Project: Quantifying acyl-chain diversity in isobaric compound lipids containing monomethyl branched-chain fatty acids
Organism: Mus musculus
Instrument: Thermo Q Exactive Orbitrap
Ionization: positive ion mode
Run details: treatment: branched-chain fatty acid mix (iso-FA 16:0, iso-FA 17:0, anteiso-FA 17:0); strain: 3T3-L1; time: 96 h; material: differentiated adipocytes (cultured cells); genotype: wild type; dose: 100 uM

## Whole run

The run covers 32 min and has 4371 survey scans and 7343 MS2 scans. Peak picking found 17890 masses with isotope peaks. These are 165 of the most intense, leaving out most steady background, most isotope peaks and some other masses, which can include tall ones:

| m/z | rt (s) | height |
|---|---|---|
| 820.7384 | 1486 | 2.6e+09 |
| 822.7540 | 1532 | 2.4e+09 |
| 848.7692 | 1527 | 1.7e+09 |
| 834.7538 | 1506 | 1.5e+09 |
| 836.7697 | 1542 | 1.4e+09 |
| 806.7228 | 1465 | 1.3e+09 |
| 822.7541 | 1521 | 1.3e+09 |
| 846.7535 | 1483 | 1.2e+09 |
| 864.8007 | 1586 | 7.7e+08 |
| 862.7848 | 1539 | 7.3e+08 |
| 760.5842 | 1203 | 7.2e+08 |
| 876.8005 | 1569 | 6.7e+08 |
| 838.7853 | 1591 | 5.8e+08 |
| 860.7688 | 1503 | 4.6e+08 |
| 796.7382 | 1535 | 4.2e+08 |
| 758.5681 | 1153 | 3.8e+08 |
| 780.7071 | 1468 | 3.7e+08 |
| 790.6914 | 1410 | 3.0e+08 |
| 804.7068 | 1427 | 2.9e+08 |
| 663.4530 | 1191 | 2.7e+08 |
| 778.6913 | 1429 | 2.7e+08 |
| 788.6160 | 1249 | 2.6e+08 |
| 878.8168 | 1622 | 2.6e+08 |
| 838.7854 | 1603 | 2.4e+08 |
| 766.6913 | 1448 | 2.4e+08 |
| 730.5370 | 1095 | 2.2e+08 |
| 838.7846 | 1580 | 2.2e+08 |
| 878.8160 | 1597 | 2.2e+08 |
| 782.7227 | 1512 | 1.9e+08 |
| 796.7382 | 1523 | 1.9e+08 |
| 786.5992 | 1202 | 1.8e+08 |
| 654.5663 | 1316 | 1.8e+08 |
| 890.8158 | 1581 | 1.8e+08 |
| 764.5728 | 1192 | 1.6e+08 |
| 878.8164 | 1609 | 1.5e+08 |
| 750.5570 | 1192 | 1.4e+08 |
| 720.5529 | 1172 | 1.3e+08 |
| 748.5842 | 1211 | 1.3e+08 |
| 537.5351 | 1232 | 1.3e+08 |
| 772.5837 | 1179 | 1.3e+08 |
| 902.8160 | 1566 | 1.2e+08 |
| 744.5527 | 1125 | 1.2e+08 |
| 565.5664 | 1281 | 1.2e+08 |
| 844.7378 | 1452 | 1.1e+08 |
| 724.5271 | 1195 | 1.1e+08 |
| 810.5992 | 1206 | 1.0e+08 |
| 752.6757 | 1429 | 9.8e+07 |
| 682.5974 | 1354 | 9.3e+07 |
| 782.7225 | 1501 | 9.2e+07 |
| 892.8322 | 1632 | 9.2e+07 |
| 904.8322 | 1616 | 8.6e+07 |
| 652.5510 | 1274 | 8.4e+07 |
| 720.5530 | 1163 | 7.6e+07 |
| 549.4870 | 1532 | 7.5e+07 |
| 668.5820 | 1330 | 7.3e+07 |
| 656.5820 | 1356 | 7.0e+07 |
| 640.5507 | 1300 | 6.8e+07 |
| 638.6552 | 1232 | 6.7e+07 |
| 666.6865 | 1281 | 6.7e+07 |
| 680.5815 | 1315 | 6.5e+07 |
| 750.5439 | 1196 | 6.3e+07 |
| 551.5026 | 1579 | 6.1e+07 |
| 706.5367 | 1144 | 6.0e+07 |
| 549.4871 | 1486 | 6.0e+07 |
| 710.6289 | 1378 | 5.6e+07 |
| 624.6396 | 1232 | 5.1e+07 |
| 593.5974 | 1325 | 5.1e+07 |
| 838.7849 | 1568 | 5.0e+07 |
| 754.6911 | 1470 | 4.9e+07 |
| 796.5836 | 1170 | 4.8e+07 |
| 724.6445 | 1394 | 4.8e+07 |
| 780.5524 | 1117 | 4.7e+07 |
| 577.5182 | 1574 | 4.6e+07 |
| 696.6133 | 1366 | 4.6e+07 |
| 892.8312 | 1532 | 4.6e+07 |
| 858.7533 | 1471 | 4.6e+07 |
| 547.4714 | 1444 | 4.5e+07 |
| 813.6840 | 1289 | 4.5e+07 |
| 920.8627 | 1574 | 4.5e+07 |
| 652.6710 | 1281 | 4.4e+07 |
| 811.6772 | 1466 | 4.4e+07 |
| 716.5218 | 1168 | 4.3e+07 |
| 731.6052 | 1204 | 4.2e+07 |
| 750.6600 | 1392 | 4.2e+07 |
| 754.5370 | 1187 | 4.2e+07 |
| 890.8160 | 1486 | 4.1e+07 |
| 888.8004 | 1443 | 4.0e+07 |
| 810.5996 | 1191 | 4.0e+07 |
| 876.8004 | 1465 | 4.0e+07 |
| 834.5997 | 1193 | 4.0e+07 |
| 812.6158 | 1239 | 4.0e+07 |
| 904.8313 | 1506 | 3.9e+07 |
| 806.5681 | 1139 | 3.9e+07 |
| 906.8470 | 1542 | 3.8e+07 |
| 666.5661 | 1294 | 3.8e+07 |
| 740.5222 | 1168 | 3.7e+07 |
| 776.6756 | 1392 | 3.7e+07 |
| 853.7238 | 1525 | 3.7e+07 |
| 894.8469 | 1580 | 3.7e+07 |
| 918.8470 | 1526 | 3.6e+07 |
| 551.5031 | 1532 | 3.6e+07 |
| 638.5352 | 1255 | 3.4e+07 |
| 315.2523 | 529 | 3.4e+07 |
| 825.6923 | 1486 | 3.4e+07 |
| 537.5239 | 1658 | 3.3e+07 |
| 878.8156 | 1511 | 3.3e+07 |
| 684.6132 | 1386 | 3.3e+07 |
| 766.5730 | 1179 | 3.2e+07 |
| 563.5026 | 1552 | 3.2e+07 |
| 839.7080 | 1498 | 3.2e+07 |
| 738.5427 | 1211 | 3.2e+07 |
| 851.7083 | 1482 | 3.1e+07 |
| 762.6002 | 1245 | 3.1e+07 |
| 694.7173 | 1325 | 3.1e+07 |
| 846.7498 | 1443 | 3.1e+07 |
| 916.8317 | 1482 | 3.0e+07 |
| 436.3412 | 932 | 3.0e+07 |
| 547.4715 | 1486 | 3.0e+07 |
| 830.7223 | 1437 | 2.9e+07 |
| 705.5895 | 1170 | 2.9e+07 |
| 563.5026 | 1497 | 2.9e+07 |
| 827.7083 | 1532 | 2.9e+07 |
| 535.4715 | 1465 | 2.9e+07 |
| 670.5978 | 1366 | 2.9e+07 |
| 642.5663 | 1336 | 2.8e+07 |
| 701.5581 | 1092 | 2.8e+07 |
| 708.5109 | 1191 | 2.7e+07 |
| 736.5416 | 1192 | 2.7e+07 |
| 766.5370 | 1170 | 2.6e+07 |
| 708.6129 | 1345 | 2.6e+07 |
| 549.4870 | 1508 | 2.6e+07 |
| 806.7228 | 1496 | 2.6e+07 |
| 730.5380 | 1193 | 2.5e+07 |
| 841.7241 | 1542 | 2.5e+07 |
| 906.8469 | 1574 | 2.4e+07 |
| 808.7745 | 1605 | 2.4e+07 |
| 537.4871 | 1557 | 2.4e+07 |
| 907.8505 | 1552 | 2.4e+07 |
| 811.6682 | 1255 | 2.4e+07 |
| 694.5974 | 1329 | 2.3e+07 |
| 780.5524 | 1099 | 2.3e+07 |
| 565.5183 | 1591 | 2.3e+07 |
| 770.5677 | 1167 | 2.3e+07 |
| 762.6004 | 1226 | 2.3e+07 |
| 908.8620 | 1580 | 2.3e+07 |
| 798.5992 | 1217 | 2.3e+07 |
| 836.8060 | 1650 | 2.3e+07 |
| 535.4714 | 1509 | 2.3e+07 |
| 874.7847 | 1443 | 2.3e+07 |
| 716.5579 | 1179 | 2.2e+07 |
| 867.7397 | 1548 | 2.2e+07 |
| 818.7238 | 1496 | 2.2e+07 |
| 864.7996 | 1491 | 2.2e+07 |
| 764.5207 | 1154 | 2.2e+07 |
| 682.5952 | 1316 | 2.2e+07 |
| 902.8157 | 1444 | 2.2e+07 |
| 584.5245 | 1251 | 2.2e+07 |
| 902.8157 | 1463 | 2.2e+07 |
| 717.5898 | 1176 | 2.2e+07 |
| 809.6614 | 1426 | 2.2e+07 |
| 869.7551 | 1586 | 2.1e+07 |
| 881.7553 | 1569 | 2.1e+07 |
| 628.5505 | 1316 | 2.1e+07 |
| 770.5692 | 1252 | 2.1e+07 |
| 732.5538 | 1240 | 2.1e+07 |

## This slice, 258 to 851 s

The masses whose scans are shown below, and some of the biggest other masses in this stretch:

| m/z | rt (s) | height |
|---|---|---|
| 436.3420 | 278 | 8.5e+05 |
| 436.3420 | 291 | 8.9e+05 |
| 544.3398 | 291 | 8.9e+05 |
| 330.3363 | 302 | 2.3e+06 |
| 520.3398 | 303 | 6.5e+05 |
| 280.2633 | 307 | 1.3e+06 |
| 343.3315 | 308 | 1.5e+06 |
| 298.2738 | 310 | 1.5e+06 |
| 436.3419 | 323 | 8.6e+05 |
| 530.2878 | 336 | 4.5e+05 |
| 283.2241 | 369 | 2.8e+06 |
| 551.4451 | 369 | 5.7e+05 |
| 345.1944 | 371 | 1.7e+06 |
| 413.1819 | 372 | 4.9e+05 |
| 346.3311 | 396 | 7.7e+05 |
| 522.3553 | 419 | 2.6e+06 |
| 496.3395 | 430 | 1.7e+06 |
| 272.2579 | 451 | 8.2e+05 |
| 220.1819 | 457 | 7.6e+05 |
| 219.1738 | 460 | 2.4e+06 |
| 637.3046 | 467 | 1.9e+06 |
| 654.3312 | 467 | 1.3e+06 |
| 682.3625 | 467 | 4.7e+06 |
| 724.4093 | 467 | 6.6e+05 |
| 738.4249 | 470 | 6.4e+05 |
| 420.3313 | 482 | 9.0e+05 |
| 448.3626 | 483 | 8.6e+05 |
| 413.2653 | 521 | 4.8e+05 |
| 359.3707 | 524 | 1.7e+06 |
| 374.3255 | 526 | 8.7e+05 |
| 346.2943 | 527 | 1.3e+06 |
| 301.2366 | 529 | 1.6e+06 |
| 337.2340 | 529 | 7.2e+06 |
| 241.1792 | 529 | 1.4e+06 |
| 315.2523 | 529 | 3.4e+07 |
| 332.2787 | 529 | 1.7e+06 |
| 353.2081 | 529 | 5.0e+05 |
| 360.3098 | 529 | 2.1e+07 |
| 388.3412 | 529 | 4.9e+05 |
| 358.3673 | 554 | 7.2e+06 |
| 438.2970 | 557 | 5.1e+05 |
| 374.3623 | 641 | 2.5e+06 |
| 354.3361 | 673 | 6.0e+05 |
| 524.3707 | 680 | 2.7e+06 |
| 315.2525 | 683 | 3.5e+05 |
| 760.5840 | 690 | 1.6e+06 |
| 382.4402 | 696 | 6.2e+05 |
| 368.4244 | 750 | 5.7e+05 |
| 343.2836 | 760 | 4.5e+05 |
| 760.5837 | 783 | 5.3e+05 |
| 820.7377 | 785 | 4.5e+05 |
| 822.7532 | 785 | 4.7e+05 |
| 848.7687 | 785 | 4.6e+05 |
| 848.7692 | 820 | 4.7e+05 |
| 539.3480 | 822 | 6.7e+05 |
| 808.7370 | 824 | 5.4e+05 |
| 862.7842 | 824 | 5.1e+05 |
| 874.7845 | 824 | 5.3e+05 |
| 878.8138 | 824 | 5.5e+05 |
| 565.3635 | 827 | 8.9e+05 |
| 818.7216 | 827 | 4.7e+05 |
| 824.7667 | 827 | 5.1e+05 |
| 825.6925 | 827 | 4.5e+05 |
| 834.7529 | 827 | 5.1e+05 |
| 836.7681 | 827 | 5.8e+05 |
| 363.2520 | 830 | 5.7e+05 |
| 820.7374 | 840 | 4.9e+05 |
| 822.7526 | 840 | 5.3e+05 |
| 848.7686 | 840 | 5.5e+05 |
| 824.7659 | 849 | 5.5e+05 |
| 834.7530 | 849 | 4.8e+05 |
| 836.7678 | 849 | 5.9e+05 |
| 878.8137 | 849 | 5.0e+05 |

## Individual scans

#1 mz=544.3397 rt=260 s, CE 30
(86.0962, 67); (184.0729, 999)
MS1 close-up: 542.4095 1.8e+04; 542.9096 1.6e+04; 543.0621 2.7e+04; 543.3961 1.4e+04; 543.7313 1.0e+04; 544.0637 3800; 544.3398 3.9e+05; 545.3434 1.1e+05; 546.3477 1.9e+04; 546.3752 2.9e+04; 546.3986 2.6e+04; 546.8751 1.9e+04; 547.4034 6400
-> Tentatively the lipid LPC 20:4 (C28H50NO7P, [M+H]+). (p = 0.52).
Assigned peaks: m/z 86.0962 C5H12N+; m/z 184.0729 C5H15NO4P+

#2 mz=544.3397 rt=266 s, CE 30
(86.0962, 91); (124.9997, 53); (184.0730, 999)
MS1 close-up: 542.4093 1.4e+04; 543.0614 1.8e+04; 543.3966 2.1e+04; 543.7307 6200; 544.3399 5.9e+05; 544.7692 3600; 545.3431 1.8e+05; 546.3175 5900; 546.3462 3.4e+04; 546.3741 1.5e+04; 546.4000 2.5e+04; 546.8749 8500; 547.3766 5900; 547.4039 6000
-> lysophosphatidylcholine; LPC 20:4; C28H50NO7P; [M+H]+.
Assigned peaks: m/z 86.0962 C5H12N+; m/z 124.9997 C2H6O4P+; m/z 184.0730 C5H15NO4P+

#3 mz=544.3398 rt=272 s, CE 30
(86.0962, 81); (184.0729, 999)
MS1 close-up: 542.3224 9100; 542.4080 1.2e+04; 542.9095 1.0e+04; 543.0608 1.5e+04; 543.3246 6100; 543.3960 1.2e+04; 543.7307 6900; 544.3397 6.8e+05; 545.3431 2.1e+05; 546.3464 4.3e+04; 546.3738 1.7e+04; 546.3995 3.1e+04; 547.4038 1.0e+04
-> Tentatively the lipid LPC 20:4 (C28H50NO7P, [M+H]+). (p = 0.53).
Assigned peaks: m/z 86.0962 C5H12N+; m/z 184.0729 C5H15NO4P+

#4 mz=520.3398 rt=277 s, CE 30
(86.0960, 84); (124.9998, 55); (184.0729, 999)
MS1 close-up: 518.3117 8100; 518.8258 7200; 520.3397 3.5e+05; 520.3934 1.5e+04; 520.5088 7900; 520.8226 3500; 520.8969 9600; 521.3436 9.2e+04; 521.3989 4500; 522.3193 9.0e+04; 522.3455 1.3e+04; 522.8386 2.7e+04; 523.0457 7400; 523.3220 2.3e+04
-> Likely the lipid LPC 18:2 (C26H50NO7P, [M+H]+). (p = 0.82).
Assigned peaks: m/z 86.0960 C5H12N+; m/z 124.9998 C2H6O4P+; m/z 184.0729 C5H15NO4P+

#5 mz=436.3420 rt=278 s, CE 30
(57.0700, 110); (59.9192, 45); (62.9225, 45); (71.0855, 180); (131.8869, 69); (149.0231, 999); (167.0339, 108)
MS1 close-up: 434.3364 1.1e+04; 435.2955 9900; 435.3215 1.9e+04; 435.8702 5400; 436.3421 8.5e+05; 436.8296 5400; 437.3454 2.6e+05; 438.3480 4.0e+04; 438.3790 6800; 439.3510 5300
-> Ion C26H46NO4+, likely [M+NH4]+ of C26H42O4; structure open. (p = 0.92). Likely class: Benzene and substituted derivatives.
Assigned peaks: m/z 57.0700 C4H9+; m/z 71.0855 C5H11+; m/z 149.0231 C8H5O3+; m/z 167.0339 C8H7O4+
Possible structures for C26H42O4 [M+NH4]+ (probability): Dinonyl phthalate, CCCCCCCCCOC(=O)c1ccccc1C(=O)OCCCCCCCCC: 11%; Octyl decyl phthalate, CCCCCCCCCCOC(=O)c1ccccc1C(=O)OCCCCCCCC: 5%; 1-O-heptyl 2-O-undecyl benzene-1,2-dicarboxylate, CCCCCCCCCCCOC(=O)c1ccccc1C(=O)OCCCCCCC: 4%; bis(2-ethylheptyl) benzene-1,2-dicarboxylate, CCCCCC(CC)COC(=O)c1ccccc1C(=O)OCC(CC)CCCCC: 3%; none of these: 77%

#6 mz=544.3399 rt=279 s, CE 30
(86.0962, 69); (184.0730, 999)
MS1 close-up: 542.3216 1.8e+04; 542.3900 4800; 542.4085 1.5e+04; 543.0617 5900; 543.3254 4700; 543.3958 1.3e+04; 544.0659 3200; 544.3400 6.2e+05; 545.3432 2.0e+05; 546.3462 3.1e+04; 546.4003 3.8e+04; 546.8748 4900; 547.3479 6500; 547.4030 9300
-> Tentatively the lipid LPC 20:4 (C28H50NO7P, [M+H]+). (p = 0.53).
Assigned peaks: m/z 86.0962 C5H12N+; m/z 184.0730 C5H15NO4P+

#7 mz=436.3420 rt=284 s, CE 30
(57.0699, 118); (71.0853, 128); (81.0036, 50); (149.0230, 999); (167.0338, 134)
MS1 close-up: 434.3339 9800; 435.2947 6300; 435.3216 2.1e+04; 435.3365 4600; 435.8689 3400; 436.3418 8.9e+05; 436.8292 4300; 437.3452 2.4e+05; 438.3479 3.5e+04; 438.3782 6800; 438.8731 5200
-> Ion C26H46NO4+, likely [M+NH4]+ of C26H42O4; structure open. (p = 0.93). Likely class: Benzene and substituted derivatives.
Assigned peaks: m/z 57.0699 C4H9+; m/z 71.0853 C5H11+; m/z 149.0230 C8H5O3+; m/z 167.0338 C8H7O4+
Possible structures for C26H42O4 [M+NH4]+ (probability): Dinonyl phthalate, CCCCCCCCCOC(=O)c1ccccc1C(=O)OCCCCCCCCC: 11%; Octyl decyl phthalate, CCCCCCCCCCOC(=O)c1ccccc1C(=O)OCCCCCCCC: 5%; 1-O-heptyl 2-O-undecyl benzene-1,2-dicarboxylate, CCCCCCCCCCCOC(=O)c1ccccc1C(=O)OCCCCCCC: 4%; bis(2-ethylheptyl) benzene-1,2-dicarboxylate, CCCCCC(CC)COC(=O)c1ccccc1C(=O)OCC(CC)CCCCC: 3%; none of these: 77%

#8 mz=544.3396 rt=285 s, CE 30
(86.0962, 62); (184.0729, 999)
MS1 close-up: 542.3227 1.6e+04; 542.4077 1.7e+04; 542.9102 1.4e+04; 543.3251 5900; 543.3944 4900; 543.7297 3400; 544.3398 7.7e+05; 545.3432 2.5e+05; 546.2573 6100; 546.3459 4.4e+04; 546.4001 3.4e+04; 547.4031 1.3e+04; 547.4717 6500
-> Tentatively the lipid LPC 20:4 (C28H50NO7P, [M+H]+). (p = 0.53).
Assigned peaks: m/z 86.0962 C5H12N+; m/z 184.0729 C5H15NO4P+

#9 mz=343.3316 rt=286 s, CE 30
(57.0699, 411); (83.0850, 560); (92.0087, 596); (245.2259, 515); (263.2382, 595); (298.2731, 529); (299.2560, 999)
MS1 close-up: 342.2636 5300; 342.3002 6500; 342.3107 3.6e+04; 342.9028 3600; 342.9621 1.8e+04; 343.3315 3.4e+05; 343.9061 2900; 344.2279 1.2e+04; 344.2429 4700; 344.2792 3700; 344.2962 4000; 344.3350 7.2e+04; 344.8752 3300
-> Tentative composition C20H43N2O2+. A better scan would help confirm this. Some main peaks are unassigned, so the spectrum may be mixed.

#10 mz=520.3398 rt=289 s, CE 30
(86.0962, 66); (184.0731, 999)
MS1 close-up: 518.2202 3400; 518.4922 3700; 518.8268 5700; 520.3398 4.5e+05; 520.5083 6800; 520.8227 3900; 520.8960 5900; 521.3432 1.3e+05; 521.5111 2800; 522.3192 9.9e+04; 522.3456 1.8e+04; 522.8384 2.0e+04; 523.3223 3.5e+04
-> Likely the lipid LPC 18:2 (C26H50NO7P, [M+H]+). (p = 0.81).
Assigned peaks: m/z 86.0962 C5H12N+; m/z 184.0731 C5H15NO4P+

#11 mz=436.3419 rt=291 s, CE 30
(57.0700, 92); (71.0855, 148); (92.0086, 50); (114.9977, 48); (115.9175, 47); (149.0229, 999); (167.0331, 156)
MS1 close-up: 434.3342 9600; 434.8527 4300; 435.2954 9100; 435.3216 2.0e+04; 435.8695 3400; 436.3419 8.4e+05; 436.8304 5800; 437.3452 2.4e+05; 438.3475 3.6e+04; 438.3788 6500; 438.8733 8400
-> Ion C26H46NO4+, likely [M+NH4]+ of C26H42O4; structure open. (p = 0.92). Likely class: Benzene and substituted derivatives.
Assigned peaks: m/z 57.0700 C4H9+; m/z 71.0855 C5H11+; m/z 149.0229 C8H5O3+; m/z 167.0331 C8H7O4+
Possible structures for C26H42O4 [M+NH4]+ (probability): Dinonyl phthalate, CCCCCCCCCOC(=O)c1ccccc1C(=O)OCCCCCCCCC: 11%; Octyl decyl phthalate, CCCCCCCCCCOC(=O)c1ccccc1C(=O)OCCCCCCCC: 5%; 1-O-heptyl 2-O-undecyl benzene-1,2-dicarboxylate, CCCCCCCCCCCOC(=O)c1ccccc1C(=O)OCCCCCCC: 4%; bis(2-ethylheptyl) benzene-1,2-dicarboxylate, CCCCCC(CC)COC(=O)c1ccccc1C(=O)OCC(CC)CCCCC: 3%; none of these: 77%

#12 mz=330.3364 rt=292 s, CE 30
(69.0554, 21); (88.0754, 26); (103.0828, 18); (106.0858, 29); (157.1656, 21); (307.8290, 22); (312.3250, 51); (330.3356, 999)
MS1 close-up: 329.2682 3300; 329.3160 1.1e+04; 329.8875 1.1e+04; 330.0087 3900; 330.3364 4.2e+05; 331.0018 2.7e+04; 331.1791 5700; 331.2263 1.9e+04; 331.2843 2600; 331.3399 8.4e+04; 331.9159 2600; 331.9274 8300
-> Composition C20H44NO2+; not identified further. A better scan would help confirm this. (p = 0.98).
Assigned peaks: m/z 312.3250 C20H42NO+ (loss of H2O); m/z 330.3356 C20H44NO2+ (precursor)

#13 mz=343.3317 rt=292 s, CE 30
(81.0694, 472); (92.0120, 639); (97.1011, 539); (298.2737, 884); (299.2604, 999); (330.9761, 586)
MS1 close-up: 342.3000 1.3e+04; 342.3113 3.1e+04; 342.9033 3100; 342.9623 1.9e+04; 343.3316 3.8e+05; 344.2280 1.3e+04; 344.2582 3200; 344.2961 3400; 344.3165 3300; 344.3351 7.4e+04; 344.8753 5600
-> Tentative composition C20H43N2O2+.

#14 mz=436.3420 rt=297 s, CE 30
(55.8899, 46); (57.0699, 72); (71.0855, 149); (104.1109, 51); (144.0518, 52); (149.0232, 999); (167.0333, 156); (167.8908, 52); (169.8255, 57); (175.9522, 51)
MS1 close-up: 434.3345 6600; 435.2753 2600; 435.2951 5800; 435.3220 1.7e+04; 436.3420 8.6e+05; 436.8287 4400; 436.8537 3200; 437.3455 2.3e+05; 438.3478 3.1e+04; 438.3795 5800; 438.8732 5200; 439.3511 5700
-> Ion C26H46NO4+, likely [M+NH4]+ of C26H42O4; structure open. (p = 0.91).
Assigned peaks: m/z 57.0699 C4H9+; m/z 71.0855 C5H11+; m/z 149.0232 C8H5O3+; m/z 167.0333 C8H7O4+
Possible structures for C26H42O4 [M+NH4]+ (probability): Dinonyl phthalate, CCCCCCCCCOC(=O)c1ccccc1C(=O)OCCCCCCCCC: 11%; Octyl decyl phthalate, CCCCCCCCCCOC(=O)c1ccccc1C(=O)OCCCCCCCC: 5%; 1-O-heptyl 2-O-undecyl benzene-1,2-dicarboxylate, CCCCCCCCCCCOC(=O)c1ccccc1C(=O)OCCCCCCC: 4%; bis(2-ethylheptyl) benzene-1,2-dicarboxylate, CCCCCC(CC)COC(=O)c1ccccc1C(=O)OCC(CC)CCCCC: 3%; none of these: 77%

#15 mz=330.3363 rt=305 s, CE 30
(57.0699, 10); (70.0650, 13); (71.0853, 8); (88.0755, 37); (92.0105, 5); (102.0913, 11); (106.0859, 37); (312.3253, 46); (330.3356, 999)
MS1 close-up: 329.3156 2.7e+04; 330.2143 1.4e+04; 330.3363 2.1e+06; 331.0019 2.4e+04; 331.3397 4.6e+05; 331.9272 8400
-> Composition C20H44NO2+; not identified further. (p = 1.00).
Assigned peaks: m/z 57.0699 C4H9+; m/z 71.0853 C5H11+; m/z 312.3253 C20H42NO+ (loss of H2O); m/z 330.3356 C20H44NO2+ (precursor)

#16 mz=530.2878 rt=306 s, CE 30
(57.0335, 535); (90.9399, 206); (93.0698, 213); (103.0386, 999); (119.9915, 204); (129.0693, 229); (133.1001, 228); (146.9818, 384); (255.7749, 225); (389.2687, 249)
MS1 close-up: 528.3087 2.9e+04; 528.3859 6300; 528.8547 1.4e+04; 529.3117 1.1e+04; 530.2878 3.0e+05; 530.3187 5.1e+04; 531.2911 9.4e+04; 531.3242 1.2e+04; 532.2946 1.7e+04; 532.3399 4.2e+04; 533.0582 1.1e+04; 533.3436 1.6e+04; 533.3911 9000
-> Tentative composition C26H45NO8P+.
Assigned peaks: m/z 57.0335 C3H5O+; m/z 93.0698 C7H9+; m/z 103.0386 C4H7O3+; m/z 119.9915 C2H2NO5+; m/z 129.0693 C10H9+; m/z 133.1001 C10H13+; m/z 389.2687 C24H37O4+

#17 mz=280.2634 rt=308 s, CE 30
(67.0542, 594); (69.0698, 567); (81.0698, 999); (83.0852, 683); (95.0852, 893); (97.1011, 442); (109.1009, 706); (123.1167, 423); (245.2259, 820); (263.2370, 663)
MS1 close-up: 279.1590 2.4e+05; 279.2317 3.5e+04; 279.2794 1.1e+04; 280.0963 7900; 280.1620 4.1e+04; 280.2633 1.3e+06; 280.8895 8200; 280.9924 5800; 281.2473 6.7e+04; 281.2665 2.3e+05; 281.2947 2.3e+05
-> Composition C18H34NO+; not identified further. (p = 1.00). Likely class: Fatty Acyls.
Assigned peaks: m/z 67.0542 C5H7+; m/z 69.0698 C5H9+; m/z 81.0698 C6H9+; m/z 83.0852 C6H11+; m/z 95.0852 C7H11+; m/z 97.1011 C7H13+; m/z 109.1009 C8H13+; m/z 123.1167 C9H15+; m/z 245.2259 C18H29+ (loss of H2O + NH3); m/z 263.2370 C18H31O+ (loss of NH3)

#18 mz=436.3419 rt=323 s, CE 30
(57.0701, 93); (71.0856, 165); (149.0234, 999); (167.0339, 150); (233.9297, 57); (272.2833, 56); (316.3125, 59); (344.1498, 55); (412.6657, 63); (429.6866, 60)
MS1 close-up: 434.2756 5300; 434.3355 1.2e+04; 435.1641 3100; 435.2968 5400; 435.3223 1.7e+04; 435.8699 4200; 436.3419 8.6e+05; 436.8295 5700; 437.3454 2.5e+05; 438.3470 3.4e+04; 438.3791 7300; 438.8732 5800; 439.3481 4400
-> Ion C26H46NO4+, likely [M+NH4]+ of C26H42O4; structure open. (p = 0.90). Likely class: Benzene and substituted derivatives.
Assigned peaks: m/z 57.0701 C4H9+; m/z 71.0856 C5H11+; m/z 149.0234 C8H5O3+; m/z 167.0339 C8H7O4+
Possible structures for C26H42O4 [M+NH4]+ (probability): Dinonyl phthalate, CCCCCCCCCOC(=O)c1ccccc1C(=O)OCCCCCCCCC: 11%; Octyl decyl phthalate, CCCCCCCCCCOC(=O)c1ccccc1C(=O)OCCCCCCCC: 5%; 1-O-heptyl 2-O-undecyl benzene-1,2-dicarboxylate, CCCCCCCCCCCOC(=O)c1ccccc1C(=O)OCCCCCCC: 4%; bis(2-ethylheptyl) benzene-1,2-dicarboxylate, CCCCCC(CC)COC(=O)c1ccccc1C(=O)OCC(CC)CCCCC: 3%; none of these: 77%

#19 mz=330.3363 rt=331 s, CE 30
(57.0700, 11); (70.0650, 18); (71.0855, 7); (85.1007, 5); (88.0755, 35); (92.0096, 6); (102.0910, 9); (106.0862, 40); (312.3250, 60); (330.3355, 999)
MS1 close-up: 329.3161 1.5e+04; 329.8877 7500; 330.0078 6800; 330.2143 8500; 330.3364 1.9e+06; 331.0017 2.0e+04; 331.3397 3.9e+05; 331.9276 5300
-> Composition C20H44NO2+; not identified further. (p = 1.00).
Assigned peaks: m/z 57.0700 C4H9+; m/z 71.0855 C5H11+; m/z 85.1007 C6H13+; m/z 312.3250 C20H42NO+ (loss of H2O); m/z 330.3355 C20H44NO2+ (precursor)

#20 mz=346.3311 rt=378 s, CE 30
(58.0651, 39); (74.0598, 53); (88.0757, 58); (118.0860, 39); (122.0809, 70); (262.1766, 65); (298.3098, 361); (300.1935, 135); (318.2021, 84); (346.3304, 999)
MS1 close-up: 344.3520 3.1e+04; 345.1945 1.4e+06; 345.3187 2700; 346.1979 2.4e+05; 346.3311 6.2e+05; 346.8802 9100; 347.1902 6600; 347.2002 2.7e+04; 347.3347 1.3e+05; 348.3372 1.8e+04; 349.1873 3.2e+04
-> Composition C20H44NO3+; not identified further. (p = 0.97). Likely class: Organonitrogen compounds.
Assigned peaks: m/z 58.0651 C3H8N+; m/z 74.0598 C3H8NO+; m/z 88.0757 C4H10NO+; m/z 118.0860 C5H12NO2+; m/z 122.0809 C4H12NO3+; m/z 298.3098 C19H40NO+ (loss of CH4O2); m/z 346.3304 C20H44NO3+ (precursor)
Possible structures for C20H44NO3 [M]+ (probability): CCCCCCCCCCCCCCCC[N+](O)(CCO)CCO (in silico): 16%; none of these: 84%

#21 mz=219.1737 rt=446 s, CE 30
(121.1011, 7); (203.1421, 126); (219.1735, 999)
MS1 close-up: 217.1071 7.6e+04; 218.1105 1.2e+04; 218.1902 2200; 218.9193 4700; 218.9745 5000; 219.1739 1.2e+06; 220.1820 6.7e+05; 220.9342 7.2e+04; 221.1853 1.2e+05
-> Composition C15H23O+; not identified further. A better scan would help confirm this. (p = 0.98).
Assigned peaks: m/z 121.1011 C9H13+ (loss of C6H10O); m/z 203.1421 C14H19O+ (loss of CH4); m/z 219.1735 C15H23O+ (precursor)
Possible structures for C15H22O [M+H]+ (probability): CC=CC1CC=C2C(CCC(C)C2C=O)C1: 12%; C=C(C)C1C2CC(C)(C2=O)C2CCC(C)C12: 7%; C=C(C)C1(CCC=C=O)CCC(C)=CC1C: 6%; none of these: 75%

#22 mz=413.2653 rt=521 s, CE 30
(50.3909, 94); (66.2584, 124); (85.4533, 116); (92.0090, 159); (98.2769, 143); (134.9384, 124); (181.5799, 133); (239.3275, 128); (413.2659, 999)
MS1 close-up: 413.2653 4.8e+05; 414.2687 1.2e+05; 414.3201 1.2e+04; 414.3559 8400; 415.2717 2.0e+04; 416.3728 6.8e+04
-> Composition C24H38NaO4+; not identified further. A better scan would help confirm this.

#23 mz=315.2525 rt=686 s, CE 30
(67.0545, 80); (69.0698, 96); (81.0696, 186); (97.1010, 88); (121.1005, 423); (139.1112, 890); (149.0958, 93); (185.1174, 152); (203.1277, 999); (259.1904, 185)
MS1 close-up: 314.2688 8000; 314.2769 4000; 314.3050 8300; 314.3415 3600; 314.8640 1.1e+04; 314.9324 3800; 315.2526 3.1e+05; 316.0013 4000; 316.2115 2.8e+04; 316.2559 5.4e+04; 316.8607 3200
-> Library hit: Dibutyl sebacate; C18H34O4; [M+H]+; CCCCOC(=O)CCCCCCCCC(=O)OCCCC.
Assigned peaks: m/z 67.0545 C5H7+; m/z 69.0698 C5H9+; m/z 81.0696 C6H9+; m/z 97.1010 C7H13+; m/z 121.1005 C9H13+; m/z 139.1112 C9H15O+; m/z 149.0958 C10H13O+; m/z 185.1174 C10H17O3+; m/z 203.1277 C10H19O4+; m/z 259.1904 C14H27O4+ (piece *OC(=O)CCCCCCCCC(=O)OCCCC)

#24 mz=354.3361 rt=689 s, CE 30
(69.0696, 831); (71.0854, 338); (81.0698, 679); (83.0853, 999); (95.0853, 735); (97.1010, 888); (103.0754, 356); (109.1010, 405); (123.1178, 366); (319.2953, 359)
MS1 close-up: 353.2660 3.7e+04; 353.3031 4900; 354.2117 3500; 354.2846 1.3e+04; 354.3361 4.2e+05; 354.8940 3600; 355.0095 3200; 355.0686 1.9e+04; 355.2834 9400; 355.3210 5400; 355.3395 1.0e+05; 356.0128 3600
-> Composition C22H44NO2+; not identified further. (p = 0.99).
Assigned peaks: m/z 69.0696 C5H9+; m/z 71.0854 C5H11+; m/z 81.0698 C6H9+; m/z 83.0853 C6H11+; m/z 95.0853 C7H11+; m/z 97.1010 C7H13+; m/z 103.0754 C5H11O2+; m/z 109.1010 C8H13+

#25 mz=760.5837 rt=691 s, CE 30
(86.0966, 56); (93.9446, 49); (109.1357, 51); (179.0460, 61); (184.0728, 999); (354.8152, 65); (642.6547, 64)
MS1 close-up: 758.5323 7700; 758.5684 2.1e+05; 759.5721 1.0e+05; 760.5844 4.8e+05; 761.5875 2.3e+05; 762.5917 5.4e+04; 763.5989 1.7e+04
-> PC 34:1, C42H82NO8P, [M+H]+; phosphatidylcholine by its class-specific fragments.
Assigned peaks: m/z 86.0966 C5H12N+; m/z 179.0460 C6H12O4P+; m/z 184.0728 C5H15NO4P+

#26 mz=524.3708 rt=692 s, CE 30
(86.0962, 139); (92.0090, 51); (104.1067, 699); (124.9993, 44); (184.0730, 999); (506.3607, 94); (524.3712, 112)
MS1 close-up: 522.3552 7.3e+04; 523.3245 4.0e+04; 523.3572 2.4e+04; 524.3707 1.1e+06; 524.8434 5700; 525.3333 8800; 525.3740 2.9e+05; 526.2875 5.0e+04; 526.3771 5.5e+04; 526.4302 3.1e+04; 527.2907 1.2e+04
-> lysophosphatidylcholine; LPC 18:0; C26H54NO7P; [M+H]+.
Assigned peaks: m/z 86.0962 C5H12N+; m/z 104.1067 C5H14NO+; m/z 124.9993 C2H6O4P+; m/z 184.0730 C5H15NO4P+; m/z 506.3607 C26H53NO6P+ (loss of H2O); m/z 524.3712 C26H55NO7P+ (precursor)

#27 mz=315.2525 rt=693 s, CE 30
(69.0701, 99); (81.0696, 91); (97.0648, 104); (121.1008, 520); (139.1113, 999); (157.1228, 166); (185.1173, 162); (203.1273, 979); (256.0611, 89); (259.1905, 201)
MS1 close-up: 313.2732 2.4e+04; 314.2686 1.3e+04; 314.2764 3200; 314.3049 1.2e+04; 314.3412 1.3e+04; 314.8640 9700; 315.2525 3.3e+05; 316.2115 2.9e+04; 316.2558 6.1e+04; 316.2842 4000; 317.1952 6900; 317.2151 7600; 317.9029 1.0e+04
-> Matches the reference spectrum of Dibutyl sebacate. Formula C18H34O4, ion [M+H]+, structure CCCCOC(=O)CCCCCCCCC(=O)OCCCC. Stereochemistry is not determined.
Assigned peaks: m/z 69.0701 C5H9+; m/z 81.0696 C6H9+; m/z 97.0648 C6H9O+; m/z 121.1008 C9H13+; m/z 139.1113 C9H15O+; m/z 157.1228 C9H17O2+ (piece *CCCCC(=O)OCCCC); m/z 185.1173 C10H17O3+; m/z 203.1273 C10H19O4+; m/z 259.1905 C14H27O4+ (piece *OC(=O)CCCCCCCCC(=O)OCCCC)

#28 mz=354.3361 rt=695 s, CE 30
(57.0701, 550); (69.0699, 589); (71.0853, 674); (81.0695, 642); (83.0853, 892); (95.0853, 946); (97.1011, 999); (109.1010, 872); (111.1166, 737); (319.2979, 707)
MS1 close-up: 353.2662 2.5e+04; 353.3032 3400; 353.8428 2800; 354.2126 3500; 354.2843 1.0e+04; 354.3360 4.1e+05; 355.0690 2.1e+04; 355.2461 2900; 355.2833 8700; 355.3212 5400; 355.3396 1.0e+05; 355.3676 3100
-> Composition C22H44NO2+; not identified further. (p = 0.99).
Assigned peaks: m/z 57.0701 C4H9+; m/z 69.0699 C5H9+; m/z 71.0853 C5H11+; m/z 81.0695 C6H9+; m/z 83.0853 C6H11+; m/z 95.0853 C7H11+; m/z 97.1011 C7H13+; m/z 109.1010 C8H13+; m/z 111.1166 C8H15+; m/z 319.2979 C22H39O+ (loss of H2O + NH3)

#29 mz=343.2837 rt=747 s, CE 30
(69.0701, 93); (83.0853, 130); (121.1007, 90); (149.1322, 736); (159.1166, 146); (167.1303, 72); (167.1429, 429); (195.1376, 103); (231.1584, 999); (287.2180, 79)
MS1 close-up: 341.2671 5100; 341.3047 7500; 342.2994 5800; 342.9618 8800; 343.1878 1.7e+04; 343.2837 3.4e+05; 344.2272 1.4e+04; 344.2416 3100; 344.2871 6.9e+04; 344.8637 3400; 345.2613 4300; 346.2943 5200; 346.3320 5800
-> Ion C20H39O4+, likely [M+H]+ of C20H38O4; structure open. (p = 0.97). Likely class: Fatty Acyls.
Assigned peaks: m/z 69.0701 C5H9+; m/z 83.0853 C6H11+; m/z 121.1007 C9H13+; m/z 149.1322 C11H17+; m/z 159.1166 C12H15+; m/z 167.1429 C11H19O+; m/z 231.1584 C12H23O4+
Possible structures for C20H38O4 [M+H]+ (probability): dibutyl dodecanedioate, CCCCOC(=O)CCCCCCCCCCC(=O)OCCCC: 24%; bis(2-methylpropyl) dodecanedioate, CC(C)COC(=O)CCCCCCCCCCC(=O)OCC(C)C: 6%; none of these: 70%

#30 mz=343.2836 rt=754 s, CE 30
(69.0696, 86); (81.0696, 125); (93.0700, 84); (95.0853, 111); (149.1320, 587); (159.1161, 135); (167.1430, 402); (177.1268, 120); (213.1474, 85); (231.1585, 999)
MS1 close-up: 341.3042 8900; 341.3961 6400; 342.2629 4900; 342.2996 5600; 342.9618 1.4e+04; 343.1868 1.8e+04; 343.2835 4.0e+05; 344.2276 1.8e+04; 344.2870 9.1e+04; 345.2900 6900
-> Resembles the [M+H]+ spectrum of Dibutyl sebacate (CCCCOC(=O)CCCCCCCCC(=O)OCCCC, m/z 315.2530); the precursor differs by +C2H4. (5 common, 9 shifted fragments) Formula C20H38O4, [M+H]+. The link is tentative.
Assigned peaks: m/z 69.0696 C5H9+; m/z 81.0696 C6H9+; m/z 93.0700 C7H9+; m/z 95.0853 C7H11+; m/z 149.1320 C11H17+; m/z 159.1161 C12H15+; m/z 167.1430 C11H19O+; m/z 177.1268 C12H17O+; m/z 213.1474 C12H21O3+; m/z 231.1585 C12H23O4+

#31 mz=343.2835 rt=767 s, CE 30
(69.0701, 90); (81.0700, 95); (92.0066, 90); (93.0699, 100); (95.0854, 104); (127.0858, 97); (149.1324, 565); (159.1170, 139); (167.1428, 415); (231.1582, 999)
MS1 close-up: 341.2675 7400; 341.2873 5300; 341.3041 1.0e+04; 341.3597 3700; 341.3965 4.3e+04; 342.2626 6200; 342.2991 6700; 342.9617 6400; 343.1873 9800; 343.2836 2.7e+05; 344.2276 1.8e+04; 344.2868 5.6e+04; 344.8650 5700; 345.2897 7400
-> Ion C20H39O4+, likely [M+H]+ of C20H38O4; structure open. (p = 0.97). Likely class: Fatty Acyls.
Assigned peaks: m/z 69.0701 C5H9+; m/z 81.0700 C6H9+; m/z 93.0699 C7H9+; m/z 95.0854 C7H11+; m/z 149.1324 C11H17+; m/z 159.1170 C12H15+; m/z 167.1428 C11H19O+; m/z 231.1582 C12H23O4+
Possible structures for C20H38O4 [M+H]+ (probability): dibutyl dodecanedioate, CCCCOC(=O)CCCCCCCCCCC(=O)OCCCC: 24%; bis(2-methylpropyl) dodecanedioate, CC(C)COC(=O)CCCCCCCCCCC(=O)OCC(C)C: 6%; none of these: 70%

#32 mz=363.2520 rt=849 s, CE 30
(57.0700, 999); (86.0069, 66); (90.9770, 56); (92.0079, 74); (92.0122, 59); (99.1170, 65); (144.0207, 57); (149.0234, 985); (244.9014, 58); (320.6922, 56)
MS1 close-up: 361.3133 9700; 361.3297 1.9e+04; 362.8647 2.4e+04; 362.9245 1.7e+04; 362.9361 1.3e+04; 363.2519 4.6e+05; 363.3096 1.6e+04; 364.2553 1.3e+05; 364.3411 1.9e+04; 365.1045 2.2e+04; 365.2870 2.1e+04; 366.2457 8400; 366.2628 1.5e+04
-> [M+H]+ of C22H34O4; a weak lead is Diheptyl phthalate, CCCCCCCOC(=O)c1ccccc1C(=O)OCCCCCCC or something close to it. (p = 0.64). Likely class: Benzene and substituted derivatives.
Assigned peaks: m/z 57.0700 C4H9+; m/z 99.1170 C7H15+; m/z 149.0234 C8H5O3+

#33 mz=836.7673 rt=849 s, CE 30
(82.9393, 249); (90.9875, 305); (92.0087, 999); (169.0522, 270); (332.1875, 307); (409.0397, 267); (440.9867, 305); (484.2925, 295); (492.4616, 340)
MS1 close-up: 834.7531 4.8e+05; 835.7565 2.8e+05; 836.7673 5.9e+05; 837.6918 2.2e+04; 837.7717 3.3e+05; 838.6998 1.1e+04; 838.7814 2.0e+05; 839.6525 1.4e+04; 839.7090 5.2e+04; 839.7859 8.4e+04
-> Tentative composition C52H102NO6+. A better scan would help confirm this. Some main peaks are unassigned, so the spectrum may be mixed.

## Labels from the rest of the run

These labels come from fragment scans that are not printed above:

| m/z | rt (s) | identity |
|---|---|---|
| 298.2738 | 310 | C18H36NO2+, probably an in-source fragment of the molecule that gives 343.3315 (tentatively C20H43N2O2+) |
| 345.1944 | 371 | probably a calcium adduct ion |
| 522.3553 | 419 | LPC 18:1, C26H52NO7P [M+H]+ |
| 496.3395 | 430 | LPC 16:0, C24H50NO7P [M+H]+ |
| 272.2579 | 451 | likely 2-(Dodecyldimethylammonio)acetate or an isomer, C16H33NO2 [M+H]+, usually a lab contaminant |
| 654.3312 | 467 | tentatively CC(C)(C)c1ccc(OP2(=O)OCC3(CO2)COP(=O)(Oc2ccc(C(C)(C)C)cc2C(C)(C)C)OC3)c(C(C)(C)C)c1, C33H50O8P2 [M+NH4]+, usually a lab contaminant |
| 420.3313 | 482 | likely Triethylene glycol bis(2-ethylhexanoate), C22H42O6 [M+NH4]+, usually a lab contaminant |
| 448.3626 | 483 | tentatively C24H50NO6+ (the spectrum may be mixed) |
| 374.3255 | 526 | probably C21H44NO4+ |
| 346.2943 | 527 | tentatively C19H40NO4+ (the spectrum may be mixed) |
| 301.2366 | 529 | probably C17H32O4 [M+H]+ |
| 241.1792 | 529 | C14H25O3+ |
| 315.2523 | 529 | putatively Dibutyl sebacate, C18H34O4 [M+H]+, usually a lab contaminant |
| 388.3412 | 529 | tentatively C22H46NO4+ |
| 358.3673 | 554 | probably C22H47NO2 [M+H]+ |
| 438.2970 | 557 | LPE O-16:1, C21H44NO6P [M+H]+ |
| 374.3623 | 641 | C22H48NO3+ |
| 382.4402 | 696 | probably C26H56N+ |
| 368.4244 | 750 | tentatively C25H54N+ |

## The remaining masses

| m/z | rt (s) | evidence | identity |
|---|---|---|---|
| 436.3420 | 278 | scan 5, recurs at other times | probably C26H42O4 [M+NH4]+ (perhaps background, or a peak's tail) |
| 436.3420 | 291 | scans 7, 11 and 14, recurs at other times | probably C26H42O4 [M+NH4]+ (perhaps background, or a peak's tail) |
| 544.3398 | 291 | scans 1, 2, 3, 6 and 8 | LPC 20:4, C28H50NO7P [M+H]+ |
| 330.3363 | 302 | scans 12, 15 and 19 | probably C20H44NO2+ |
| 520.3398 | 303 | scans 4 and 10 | likely LPC 18:2, C26H50NO7P [M+H]+ |
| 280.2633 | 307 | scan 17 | C18H34NO+ |
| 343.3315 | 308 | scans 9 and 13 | tentatively C20H43N2O2+ (the spectrum may be mixed) |
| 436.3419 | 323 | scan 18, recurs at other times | probably C26H42O4 [M+NH4]+ (perhaps background, or a peak's tail) |
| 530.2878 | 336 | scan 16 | tentatively C26H45NO8P+ |
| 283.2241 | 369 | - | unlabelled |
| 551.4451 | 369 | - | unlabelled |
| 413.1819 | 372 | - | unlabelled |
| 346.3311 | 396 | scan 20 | C20H44NO3+ |
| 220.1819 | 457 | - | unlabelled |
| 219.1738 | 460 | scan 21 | probably C15H23O+ |
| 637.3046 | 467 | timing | probably [M+H]+ of the molecule that gives 654.3312 (C33H50O8P2), usually a lab contaminant |
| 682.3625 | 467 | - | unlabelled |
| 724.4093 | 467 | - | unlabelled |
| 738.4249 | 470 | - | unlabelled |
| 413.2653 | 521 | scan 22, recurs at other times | probably C24H38NaO4+ (perhaps background, or a peak's tail) |
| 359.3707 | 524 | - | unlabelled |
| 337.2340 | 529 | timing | probably [M+Na]+ of the molecule that gives 315.2523 (putatively Dibutyl sebacate), usually a lab contaminant |
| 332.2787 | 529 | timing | probably [M+NH4]+ of the molecule that gives 315.2523 (putatively Dibutyl sebacate), usually a lab contaminant |
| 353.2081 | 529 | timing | probably [M+K]+ of the molecule that gives 315.2523 (putatively Dibutyl sebacate), usually a lab contaminant |
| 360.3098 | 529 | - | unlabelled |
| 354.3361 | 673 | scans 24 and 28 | C22H44NO2+ |
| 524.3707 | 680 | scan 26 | LPC 18:0, C26H54NO7P [M+H]+ |
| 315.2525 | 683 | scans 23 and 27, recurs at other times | putatively Dibutyl sebacate, C18H34O4 [M+H]+, usually a lab contaminant (perhaps background, or a peak's tail) |
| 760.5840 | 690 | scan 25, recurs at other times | PC 34:1, C42H82NO8P [M+H]+ (perhaps background, or a peak's tail) |
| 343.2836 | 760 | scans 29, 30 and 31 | probably C20H38O4 [M+H]+ |
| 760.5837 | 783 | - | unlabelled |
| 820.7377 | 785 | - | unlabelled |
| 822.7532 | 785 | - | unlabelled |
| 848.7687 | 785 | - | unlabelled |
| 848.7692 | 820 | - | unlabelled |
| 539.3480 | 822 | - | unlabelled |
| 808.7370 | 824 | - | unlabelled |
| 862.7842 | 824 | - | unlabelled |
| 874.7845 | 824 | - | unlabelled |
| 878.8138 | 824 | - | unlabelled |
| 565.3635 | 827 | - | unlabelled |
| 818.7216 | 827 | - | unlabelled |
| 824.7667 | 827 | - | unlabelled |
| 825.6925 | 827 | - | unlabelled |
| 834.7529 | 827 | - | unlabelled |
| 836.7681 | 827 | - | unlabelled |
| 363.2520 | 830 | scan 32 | tentatively Diheptyl phthalate or an isomer, C22H34O4 [M+H]+, usually a lab contaminant |
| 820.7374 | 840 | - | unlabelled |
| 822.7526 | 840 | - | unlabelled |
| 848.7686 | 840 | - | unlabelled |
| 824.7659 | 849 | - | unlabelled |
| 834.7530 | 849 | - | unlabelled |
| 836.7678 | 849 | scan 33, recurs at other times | tentatively C52H102NO6+ (the spectrum may be mixed) (perhaps background, or a peak's tail) |
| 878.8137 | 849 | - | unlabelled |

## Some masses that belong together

- At 467 s, 2 masses probably come from one molecule, tentatively CC(C)(C)c1ccc(OP2(=O)OCC3(CO2)COP(=O)(Oc2ccc(C(C)(C)C)cc2C(C)(C)C)OC3)c(C(C)(C)C)c1 (C33H50O8P2), usually a lab contaminant: 654.3312 [M+NH4]+ and 637.3046 [M+H]+.
- At 529 s, 4 masses probably come from one molecule, putatively Dibutyl sebacate (C18H34O4), usually a lab contaminant: 315.2523 [M+H]+, 337.2340 [M+Na]+, 332.2787 [M+NH4]+ and 353.2081 [M+K]+.